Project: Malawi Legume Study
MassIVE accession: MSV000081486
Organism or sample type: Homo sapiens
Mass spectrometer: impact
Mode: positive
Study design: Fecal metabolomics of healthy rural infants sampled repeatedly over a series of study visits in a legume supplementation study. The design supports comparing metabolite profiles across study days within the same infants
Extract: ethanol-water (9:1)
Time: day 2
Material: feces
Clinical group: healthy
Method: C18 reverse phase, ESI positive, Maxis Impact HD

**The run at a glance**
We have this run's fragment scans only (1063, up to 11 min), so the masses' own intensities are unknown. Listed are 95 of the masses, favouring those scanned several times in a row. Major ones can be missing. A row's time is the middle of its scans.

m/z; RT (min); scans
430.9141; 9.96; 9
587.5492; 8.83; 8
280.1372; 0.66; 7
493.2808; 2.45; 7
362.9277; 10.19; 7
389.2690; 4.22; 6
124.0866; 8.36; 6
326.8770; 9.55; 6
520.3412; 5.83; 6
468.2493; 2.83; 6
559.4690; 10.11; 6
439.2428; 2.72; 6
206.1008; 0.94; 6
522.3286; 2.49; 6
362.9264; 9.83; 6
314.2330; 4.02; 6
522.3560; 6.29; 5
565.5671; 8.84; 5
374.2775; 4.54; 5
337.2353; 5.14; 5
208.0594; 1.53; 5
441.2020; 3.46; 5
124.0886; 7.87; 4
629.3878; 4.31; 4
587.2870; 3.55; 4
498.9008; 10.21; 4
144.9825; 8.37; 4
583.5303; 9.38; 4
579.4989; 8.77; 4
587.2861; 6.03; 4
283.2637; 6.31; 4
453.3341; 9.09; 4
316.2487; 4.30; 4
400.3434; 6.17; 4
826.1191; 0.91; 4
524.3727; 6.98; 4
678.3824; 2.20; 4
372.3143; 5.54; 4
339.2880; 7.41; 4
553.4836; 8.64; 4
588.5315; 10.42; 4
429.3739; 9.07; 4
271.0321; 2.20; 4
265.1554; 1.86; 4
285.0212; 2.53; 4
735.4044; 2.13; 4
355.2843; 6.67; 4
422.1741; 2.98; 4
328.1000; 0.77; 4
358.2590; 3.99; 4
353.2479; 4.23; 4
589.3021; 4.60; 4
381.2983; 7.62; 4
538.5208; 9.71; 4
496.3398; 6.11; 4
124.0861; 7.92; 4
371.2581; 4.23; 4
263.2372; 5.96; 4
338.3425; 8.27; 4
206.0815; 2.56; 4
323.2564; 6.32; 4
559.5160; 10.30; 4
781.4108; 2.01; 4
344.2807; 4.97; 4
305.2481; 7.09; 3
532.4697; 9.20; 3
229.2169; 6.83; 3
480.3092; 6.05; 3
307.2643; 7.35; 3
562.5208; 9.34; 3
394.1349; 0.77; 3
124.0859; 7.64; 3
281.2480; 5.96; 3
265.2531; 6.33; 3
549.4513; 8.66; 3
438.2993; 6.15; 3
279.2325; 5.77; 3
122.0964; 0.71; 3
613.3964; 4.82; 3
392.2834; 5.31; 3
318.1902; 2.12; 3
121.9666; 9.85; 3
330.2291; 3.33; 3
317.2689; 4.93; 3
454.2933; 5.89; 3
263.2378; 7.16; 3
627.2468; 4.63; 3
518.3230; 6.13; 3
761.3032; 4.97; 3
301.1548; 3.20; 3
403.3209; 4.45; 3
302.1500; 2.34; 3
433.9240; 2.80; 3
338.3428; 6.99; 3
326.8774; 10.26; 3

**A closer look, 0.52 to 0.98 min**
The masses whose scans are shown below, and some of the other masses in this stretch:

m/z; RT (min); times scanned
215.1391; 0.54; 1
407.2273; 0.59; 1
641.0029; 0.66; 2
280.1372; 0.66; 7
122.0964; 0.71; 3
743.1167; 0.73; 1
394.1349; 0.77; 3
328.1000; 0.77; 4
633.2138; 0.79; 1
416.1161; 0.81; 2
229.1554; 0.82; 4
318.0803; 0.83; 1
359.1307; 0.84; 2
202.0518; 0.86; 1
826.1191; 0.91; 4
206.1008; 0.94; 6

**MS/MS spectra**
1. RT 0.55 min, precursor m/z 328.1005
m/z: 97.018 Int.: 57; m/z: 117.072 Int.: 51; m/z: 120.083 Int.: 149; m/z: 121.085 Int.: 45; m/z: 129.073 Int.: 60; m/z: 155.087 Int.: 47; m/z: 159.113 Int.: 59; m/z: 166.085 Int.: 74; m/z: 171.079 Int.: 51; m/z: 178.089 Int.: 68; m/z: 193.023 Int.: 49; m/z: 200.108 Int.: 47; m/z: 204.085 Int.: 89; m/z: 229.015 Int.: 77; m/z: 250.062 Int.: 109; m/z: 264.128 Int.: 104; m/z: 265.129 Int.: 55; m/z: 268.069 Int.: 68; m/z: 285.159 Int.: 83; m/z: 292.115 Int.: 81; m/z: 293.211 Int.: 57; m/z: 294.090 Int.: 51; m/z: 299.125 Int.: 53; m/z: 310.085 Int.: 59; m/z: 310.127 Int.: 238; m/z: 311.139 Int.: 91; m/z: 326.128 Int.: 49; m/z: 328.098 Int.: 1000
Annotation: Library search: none. No confident formula. Fragments with one fitting formula: 155.087 C12H11+.

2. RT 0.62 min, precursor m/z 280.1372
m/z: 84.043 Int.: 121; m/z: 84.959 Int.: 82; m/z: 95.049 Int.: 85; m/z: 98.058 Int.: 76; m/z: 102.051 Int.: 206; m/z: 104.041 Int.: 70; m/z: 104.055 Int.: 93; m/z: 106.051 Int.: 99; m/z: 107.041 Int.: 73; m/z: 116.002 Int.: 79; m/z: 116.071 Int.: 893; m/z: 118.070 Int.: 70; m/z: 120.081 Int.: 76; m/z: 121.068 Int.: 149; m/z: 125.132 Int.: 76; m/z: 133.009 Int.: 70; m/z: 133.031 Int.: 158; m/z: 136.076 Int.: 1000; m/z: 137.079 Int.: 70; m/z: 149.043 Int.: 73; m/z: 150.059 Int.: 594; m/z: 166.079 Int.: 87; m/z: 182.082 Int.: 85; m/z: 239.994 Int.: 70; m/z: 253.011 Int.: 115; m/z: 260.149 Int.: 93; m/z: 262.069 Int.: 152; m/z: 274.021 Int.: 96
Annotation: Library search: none. Tentative formulas, best first: C15H22NO2S+ 0.64. The first would be C15H21NO2S as [M+H]+. If C15H22NO2S+: assigned product ions: 150.059 C5H12NO2S+, 149.043 C9H9S+, 136.076 C8H10NO+, 133.031 C5H9O2S+, 125.132 C9H17+, 121.068 C5H13OS+, 120.081 C8H10N+, 116.071 C5H10NO2+, 95.049 C6H7O+.

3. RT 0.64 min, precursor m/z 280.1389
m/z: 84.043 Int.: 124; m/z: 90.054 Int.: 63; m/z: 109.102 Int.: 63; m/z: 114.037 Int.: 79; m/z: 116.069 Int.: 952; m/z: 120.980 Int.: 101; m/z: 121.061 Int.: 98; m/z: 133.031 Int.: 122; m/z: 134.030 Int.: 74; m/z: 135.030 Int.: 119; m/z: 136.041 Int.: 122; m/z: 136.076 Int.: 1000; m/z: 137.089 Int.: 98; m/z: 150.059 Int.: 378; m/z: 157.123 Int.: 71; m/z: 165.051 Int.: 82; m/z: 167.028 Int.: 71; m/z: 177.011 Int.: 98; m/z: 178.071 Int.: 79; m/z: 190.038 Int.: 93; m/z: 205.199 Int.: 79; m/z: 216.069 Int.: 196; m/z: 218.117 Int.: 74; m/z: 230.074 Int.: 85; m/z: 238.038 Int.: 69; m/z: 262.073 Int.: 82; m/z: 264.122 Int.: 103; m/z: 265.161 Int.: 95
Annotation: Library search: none. No confident formula. Fragments with one fitting formula: 109.102 C8H13+, 90.054 C3H8NO2+.

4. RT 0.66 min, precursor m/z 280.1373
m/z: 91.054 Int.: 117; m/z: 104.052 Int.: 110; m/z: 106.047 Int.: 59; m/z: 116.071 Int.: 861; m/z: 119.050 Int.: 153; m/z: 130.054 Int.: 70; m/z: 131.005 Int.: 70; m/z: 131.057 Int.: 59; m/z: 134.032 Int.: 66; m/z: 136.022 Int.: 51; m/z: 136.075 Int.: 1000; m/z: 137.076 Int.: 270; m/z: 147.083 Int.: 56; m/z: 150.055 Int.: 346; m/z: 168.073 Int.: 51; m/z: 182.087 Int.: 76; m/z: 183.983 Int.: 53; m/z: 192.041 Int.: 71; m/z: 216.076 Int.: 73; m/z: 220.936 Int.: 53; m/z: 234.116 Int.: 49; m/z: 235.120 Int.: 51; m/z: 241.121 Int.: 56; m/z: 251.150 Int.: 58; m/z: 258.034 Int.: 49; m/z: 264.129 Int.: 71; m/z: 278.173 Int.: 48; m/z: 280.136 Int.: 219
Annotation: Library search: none. Tentative formulas, best first: C15H22NO2S+ 0.46. Fragments with one fitting formula: 116.071 C5H10NO2+.

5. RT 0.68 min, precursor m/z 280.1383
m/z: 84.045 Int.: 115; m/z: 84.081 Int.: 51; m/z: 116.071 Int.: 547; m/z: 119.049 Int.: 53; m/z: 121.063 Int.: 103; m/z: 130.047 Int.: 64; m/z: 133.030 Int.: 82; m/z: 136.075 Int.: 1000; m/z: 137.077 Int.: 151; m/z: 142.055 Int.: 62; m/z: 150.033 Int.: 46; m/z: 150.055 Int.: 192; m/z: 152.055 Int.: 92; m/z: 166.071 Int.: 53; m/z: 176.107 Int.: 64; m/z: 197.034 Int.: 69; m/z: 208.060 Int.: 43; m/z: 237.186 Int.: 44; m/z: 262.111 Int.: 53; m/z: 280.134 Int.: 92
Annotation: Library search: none. Tentative formulas, best first: C11H22NO7+ 0.60. If C11H22NO7+: peaks explained: 166.071 C5H12NO5+, 152.055 C4H10NO5+, 150.055 C8H8NO2+, 119.049 C8H7O+.

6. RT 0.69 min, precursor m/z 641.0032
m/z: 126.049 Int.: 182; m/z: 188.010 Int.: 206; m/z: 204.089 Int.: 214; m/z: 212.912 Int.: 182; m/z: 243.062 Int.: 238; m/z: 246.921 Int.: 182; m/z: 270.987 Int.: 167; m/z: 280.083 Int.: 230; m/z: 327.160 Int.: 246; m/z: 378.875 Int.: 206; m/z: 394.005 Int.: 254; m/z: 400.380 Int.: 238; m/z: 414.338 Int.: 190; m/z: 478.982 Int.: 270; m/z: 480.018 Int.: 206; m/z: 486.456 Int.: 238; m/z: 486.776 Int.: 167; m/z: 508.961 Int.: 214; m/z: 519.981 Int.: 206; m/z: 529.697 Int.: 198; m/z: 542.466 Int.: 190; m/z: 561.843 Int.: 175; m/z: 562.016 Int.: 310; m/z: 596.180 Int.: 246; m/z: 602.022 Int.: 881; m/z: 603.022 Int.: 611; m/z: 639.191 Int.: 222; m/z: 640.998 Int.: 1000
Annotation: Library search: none. No confident formula. Losses from the precursor: C5H8O4 to 508.961.

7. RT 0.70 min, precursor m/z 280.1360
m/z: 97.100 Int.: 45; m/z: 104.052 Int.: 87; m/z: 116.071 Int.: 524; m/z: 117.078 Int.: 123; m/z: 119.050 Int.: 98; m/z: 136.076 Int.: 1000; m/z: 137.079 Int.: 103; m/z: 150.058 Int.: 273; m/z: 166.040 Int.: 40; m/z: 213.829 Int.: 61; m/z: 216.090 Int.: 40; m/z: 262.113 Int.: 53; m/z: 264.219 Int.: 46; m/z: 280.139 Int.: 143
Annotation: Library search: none. Tentative formulas, best first: C15H22NO2S+ 0.29. Fragments with one fitting formula: 116.071 C5H10NO2+.

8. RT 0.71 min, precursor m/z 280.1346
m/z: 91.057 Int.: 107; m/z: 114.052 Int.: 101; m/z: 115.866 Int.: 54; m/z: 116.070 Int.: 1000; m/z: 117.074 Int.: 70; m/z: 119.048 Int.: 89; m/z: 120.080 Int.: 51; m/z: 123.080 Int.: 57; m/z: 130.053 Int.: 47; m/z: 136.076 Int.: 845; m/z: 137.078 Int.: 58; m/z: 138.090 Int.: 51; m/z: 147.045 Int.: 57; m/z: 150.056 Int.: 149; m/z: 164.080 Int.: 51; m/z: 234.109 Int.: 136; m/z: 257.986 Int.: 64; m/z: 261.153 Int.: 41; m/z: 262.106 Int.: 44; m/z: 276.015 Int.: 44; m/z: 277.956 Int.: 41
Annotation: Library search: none. Tentative formulas, best first: C18H18NO2+ 0.71; C15H22NO2S+ 0.20. The first would be C18H17NO2 as [M+H]+. If C18H18NO2+: peaks explained: 150.056 C8H8NO2+, 147.045 C9H7O2+, 138.090 C8H12NO+, 136.076 C8H10NO+, 123.080 C8H11O+, 120.080 C8H10N+, 119.048 C8H7O+, 116.070 C5H10NO2+.

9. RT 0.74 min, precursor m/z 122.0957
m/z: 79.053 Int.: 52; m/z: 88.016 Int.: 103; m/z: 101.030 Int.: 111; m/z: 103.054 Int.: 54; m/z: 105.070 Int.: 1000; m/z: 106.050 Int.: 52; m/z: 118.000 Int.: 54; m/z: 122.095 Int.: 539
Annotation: Composition C8H12N+; not identified further. This scan alone may not settle the call.
Fragment ions:
- 105.070 C8H9+
- 122.095 C8H12N+ (precursor)

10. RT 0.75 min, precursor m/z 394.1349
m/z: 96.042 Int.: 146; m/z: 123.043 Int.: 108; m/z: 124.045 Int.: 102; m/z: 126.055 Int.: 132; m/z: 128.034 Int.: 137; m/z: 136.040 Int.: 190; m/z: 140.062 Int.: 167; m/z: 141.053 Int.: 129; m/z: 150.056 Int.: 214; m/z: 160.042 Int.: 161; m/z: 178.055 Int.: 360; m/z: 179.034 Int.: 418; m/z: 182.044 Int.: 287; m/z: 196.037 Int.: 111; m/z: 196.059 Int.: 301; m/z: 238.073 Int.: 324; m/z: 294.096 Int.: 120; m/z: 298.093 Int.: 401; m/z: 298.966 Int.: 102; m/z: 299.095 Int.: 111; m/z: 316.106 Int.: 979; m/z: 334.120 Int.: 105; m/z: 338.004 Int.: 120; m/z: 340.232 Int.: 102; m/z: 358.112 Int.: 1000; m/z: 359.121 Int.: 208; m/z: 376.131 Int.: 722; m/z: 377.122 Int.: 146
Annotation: Likely formula C15H23NO11 ([M+H]+, ion C15H24NO11+).
Ranked candidates for C15H23NO11 [M+H]+:
- CC(=O)NC1C(O)CC(O)(C(=O)O)OC1C(O)C(COC(C)=O)OC(C)=O: 0.22
- CC(=O)NC1C(O)CC(O)(C(=O)O)OC1C(OC(C)=O)C(O)COC(C)=O: 0.11
- CC(=O)NC(C(O)CC(=O)C(=O)O)C(O)C(O)C(COC(C)=O)OC(C)=O: 0.06
- CC(=O)NC1C(O)CC(O)(C(=O)O)OC1C(O)(C(C)=O)C(CO)OC(C)=O: 0.03
- CC(=O)NC1C(O)CC(O)(C(=O)O)OC1C(OC(C)=O)C(CO)OC(C)=O (in silico): 0.03
- something else: 0.55
Fragment ions:
- 123.043 C7H7O2+
- 126.055 C6H8NO2+
- 128.034 C5H6NO3+
- 136.040 C7H6NO2+
- 150.056 C8H8NO2+
- 179.034 C9H7O4+
- 182.044 C8H8NO4+
- 196.059 C9H10NO4+
- 294.096 C14H16NO6+
- 298.093 C13H16NO7+
- 358.112 C15H20NO9+

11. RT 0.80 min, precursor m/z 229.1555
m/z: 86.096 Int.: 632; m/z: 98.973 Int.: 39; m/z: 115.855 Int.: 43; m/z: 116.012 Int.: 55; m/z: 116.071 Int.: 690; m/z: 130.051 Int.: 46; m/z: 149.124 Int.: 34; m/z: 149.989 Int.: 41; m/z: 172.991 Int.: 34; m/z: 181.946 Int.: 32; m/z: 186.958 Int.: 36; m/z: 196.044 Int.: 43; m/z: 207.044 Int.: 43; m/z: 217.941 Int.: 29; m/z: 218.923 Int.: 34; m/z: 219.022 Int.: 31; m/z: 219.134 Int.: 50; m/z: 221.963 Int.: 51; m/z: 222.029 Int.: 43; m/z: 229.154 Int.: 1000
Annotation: Ion formula probably C11H21N2O3+.
Ranked candidates for C11H20N2O3 [M+H]+:
- H-Ile-Pro-OH, CCC(C)C(N)C(=O)N1CCCC1C(=O)O: 0.22
- Leucylproline, CC(C)CC(N)C(=O)N1CCCC1C(=O)O: 0.09
- something else: 0.69
Fragment ions:
- 86.096 C5H12N+
- 116.071 C5H10NO2+
- 130.051 C5H8NO3+
- 229.154 C11H21N2O3+ (precursor)

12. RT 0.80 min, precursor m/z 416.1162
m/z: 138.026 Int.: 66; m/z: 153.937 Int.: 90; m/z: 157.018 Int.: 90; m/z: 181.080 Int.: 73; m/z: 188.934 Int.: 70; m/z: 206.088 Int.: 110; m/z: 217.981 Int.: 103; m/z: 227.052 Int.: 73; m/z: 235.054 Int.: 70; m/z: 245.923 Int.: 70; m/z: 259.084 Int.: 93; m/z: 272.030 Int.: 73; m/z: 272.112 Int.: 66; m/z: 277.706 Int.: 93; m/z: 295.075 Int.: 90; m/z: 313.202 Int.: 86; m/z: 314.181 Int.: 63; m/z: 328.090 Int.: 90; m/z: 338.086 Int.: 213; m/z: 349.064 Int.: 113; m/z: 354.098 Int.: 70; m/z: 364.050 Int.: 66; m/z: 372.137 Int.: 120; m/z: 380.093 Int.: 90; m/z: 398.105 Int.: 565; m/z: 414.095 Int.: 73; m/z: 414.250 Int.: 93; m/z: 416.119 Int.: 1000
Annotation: Elutes with scan 10, and the two masses fit one molecule, C15H23NO11, as [M+H]+ there and [M+Na]+ here. The ion is then C15H23NNaO11+.

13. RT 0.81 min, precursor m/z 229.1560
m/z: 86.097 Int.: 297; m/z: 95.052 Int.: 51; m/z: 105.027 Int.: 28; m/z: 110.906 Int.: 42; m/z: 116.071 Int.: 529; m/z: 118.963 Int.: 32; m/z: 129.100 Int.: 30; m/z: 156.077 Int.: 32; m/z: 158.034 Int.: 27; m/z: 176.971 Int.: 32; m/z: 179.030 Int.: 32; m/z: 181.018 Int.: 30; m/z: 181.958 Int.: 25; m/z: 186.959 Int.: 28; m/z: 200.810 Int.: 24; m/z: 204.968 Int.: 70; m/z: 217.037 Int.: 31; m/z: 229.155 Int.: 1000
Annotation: Likely formula C11H20N2O3 ([M+H]+, ion C11H21N2O3+).
Ranked candidates for C11H20N2O3 [M+H]+:
- H-Ile-Pro-OH, CCC(C)C(N)C(=O)N1CCCC1C(=O)O: 0.13
- Leucylproline, CC(C)CC(N)C(=O)N1CCCC1C(=O)O: 0.06
- something else: 0.81
Fragment ions:
- 86.097 C5H12N+
- 116.071 C5H10NO2+
- 229.155 C11H21N2O3+ (precursor)

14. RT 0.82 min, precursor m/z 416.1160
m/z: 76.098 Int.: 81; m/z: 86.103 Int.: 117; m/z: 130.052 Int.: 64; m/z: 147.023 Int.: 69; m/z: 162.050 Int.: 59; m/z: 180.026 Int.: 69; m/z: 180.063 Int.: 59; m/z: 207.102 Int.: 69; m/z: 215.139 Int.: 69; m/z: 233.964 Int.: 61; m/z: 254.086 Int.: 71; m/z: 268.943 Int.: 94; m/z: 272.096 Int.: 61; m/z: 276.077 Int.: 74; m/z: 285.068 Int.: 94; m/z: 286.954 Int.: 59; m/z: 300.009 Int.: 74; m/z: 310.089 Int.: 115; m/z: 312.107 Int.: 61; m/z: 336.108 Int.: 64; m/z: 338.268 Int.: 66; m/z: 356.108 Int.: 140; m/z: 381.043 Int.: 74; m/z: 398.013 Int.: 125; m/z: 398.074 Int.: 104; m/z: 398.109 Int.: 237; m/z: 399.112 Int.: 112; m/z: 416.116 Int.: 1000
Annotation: Appears at about the same time as scan 10, and together they fit one molecule, C15H23NO11, as [M+H]+ there and [M+Na]+ here. So this ion is probably C15H23NNaO11+.

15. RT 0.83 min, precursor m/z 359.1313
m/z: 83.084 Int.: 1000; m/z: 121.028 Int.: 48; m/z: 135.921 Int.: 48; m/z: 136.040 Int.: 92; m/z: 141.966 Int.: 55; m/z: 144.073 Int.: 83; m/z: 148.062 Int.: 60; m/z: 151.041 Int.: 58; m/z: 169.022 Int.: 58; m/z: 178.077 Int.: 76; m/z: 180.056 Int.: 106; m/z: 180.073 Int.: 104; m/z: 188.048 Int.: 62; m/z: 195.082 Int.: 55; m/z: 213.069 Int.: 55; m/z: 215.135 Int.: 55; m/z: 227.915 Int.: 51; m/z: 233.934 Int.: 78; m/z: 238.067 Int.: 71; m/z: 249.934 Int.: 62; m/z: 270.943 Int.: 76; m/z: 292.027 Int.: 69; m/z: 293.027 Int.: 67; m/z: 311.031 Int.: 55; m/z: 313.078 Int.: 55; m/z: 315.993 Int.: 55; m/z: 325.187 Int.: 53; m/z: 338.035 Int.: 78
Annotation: Ion formula probably C12H27N2O6S2+. This ion alone may not settle the call.

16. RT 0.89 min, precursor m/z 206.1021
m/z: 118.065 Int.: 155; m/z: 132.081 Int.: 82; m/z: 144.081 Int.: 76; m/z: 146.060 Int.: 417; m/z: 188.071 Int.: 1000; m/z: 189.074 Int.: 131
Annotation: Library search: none. No confident formula. Fragments with one fitting formula: 132.081 C9H10N+.

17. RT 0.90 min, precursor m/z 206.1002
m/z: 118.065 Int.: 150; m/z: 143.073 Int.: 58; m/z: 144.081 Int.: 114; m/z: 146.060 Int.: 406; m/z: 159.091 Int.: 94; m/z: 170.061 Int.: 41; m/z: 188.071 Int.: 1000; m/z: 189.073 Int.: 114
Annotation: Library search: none. No confident formula. Fragments with one fitting formula: 144.081 C10H10N+, 118.065 C8H8N+.

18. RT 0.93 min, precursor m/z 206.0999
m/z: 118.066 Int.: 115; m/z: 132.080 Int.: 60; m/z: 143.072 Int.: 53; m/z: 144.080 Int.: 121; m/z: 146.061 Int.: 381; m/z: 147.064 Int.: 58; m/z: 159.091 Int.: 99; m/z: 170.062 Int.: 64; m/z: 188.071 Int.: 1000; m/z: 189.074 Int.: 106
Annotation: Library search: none. No confident formula. Fragments with one fitting formula: 118.066 C8H8N+.

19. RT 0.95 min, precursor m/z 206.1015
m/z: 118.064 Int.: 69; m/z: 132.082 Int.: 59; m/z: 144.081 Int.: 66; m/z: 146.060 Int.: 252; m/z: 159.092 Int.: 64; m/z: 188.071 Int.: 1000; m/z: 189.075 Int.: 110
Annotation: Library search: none. No confident formula. Fragments with one fitting formula: 144.081 C10H10N+, 132.082 C9H10N+.

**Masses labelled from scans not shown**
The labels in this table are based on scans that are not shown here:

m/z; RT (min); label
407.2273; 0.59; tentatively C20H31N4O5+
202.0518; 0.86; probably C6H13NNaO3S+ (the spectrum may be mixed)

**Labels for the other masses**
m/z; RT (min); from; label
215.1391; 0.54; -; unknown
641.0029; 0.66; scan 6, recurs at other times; unknown (perhaps background, or a peak's tail)
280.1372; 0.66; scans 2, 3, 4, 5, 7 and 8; unknown
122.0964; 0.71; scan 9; probably C8H12N+
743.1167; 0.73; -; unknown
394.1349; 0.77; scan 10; probably C15H23NO11 [M+H]+
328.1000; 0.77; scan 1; unknown
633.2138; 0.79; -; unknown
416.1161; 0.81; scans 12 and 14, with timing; probably [M+Na]+ of the molecule that gives 394.1349 (C15H23NO11)
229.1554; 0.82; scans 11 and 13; probably C11H20N2O3 [M+H]+
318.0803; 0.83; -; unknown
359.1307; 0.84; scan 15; tentatively C12H27N2O6S2+
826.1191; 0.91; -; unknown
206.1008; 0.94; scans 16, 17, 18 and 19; unknown

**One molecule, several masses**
- At 0.77 min, 2 masses probably come from one molecule, C15H23NO11: 394.1349 [M+H]+ and 416.1161 [M+Na]+.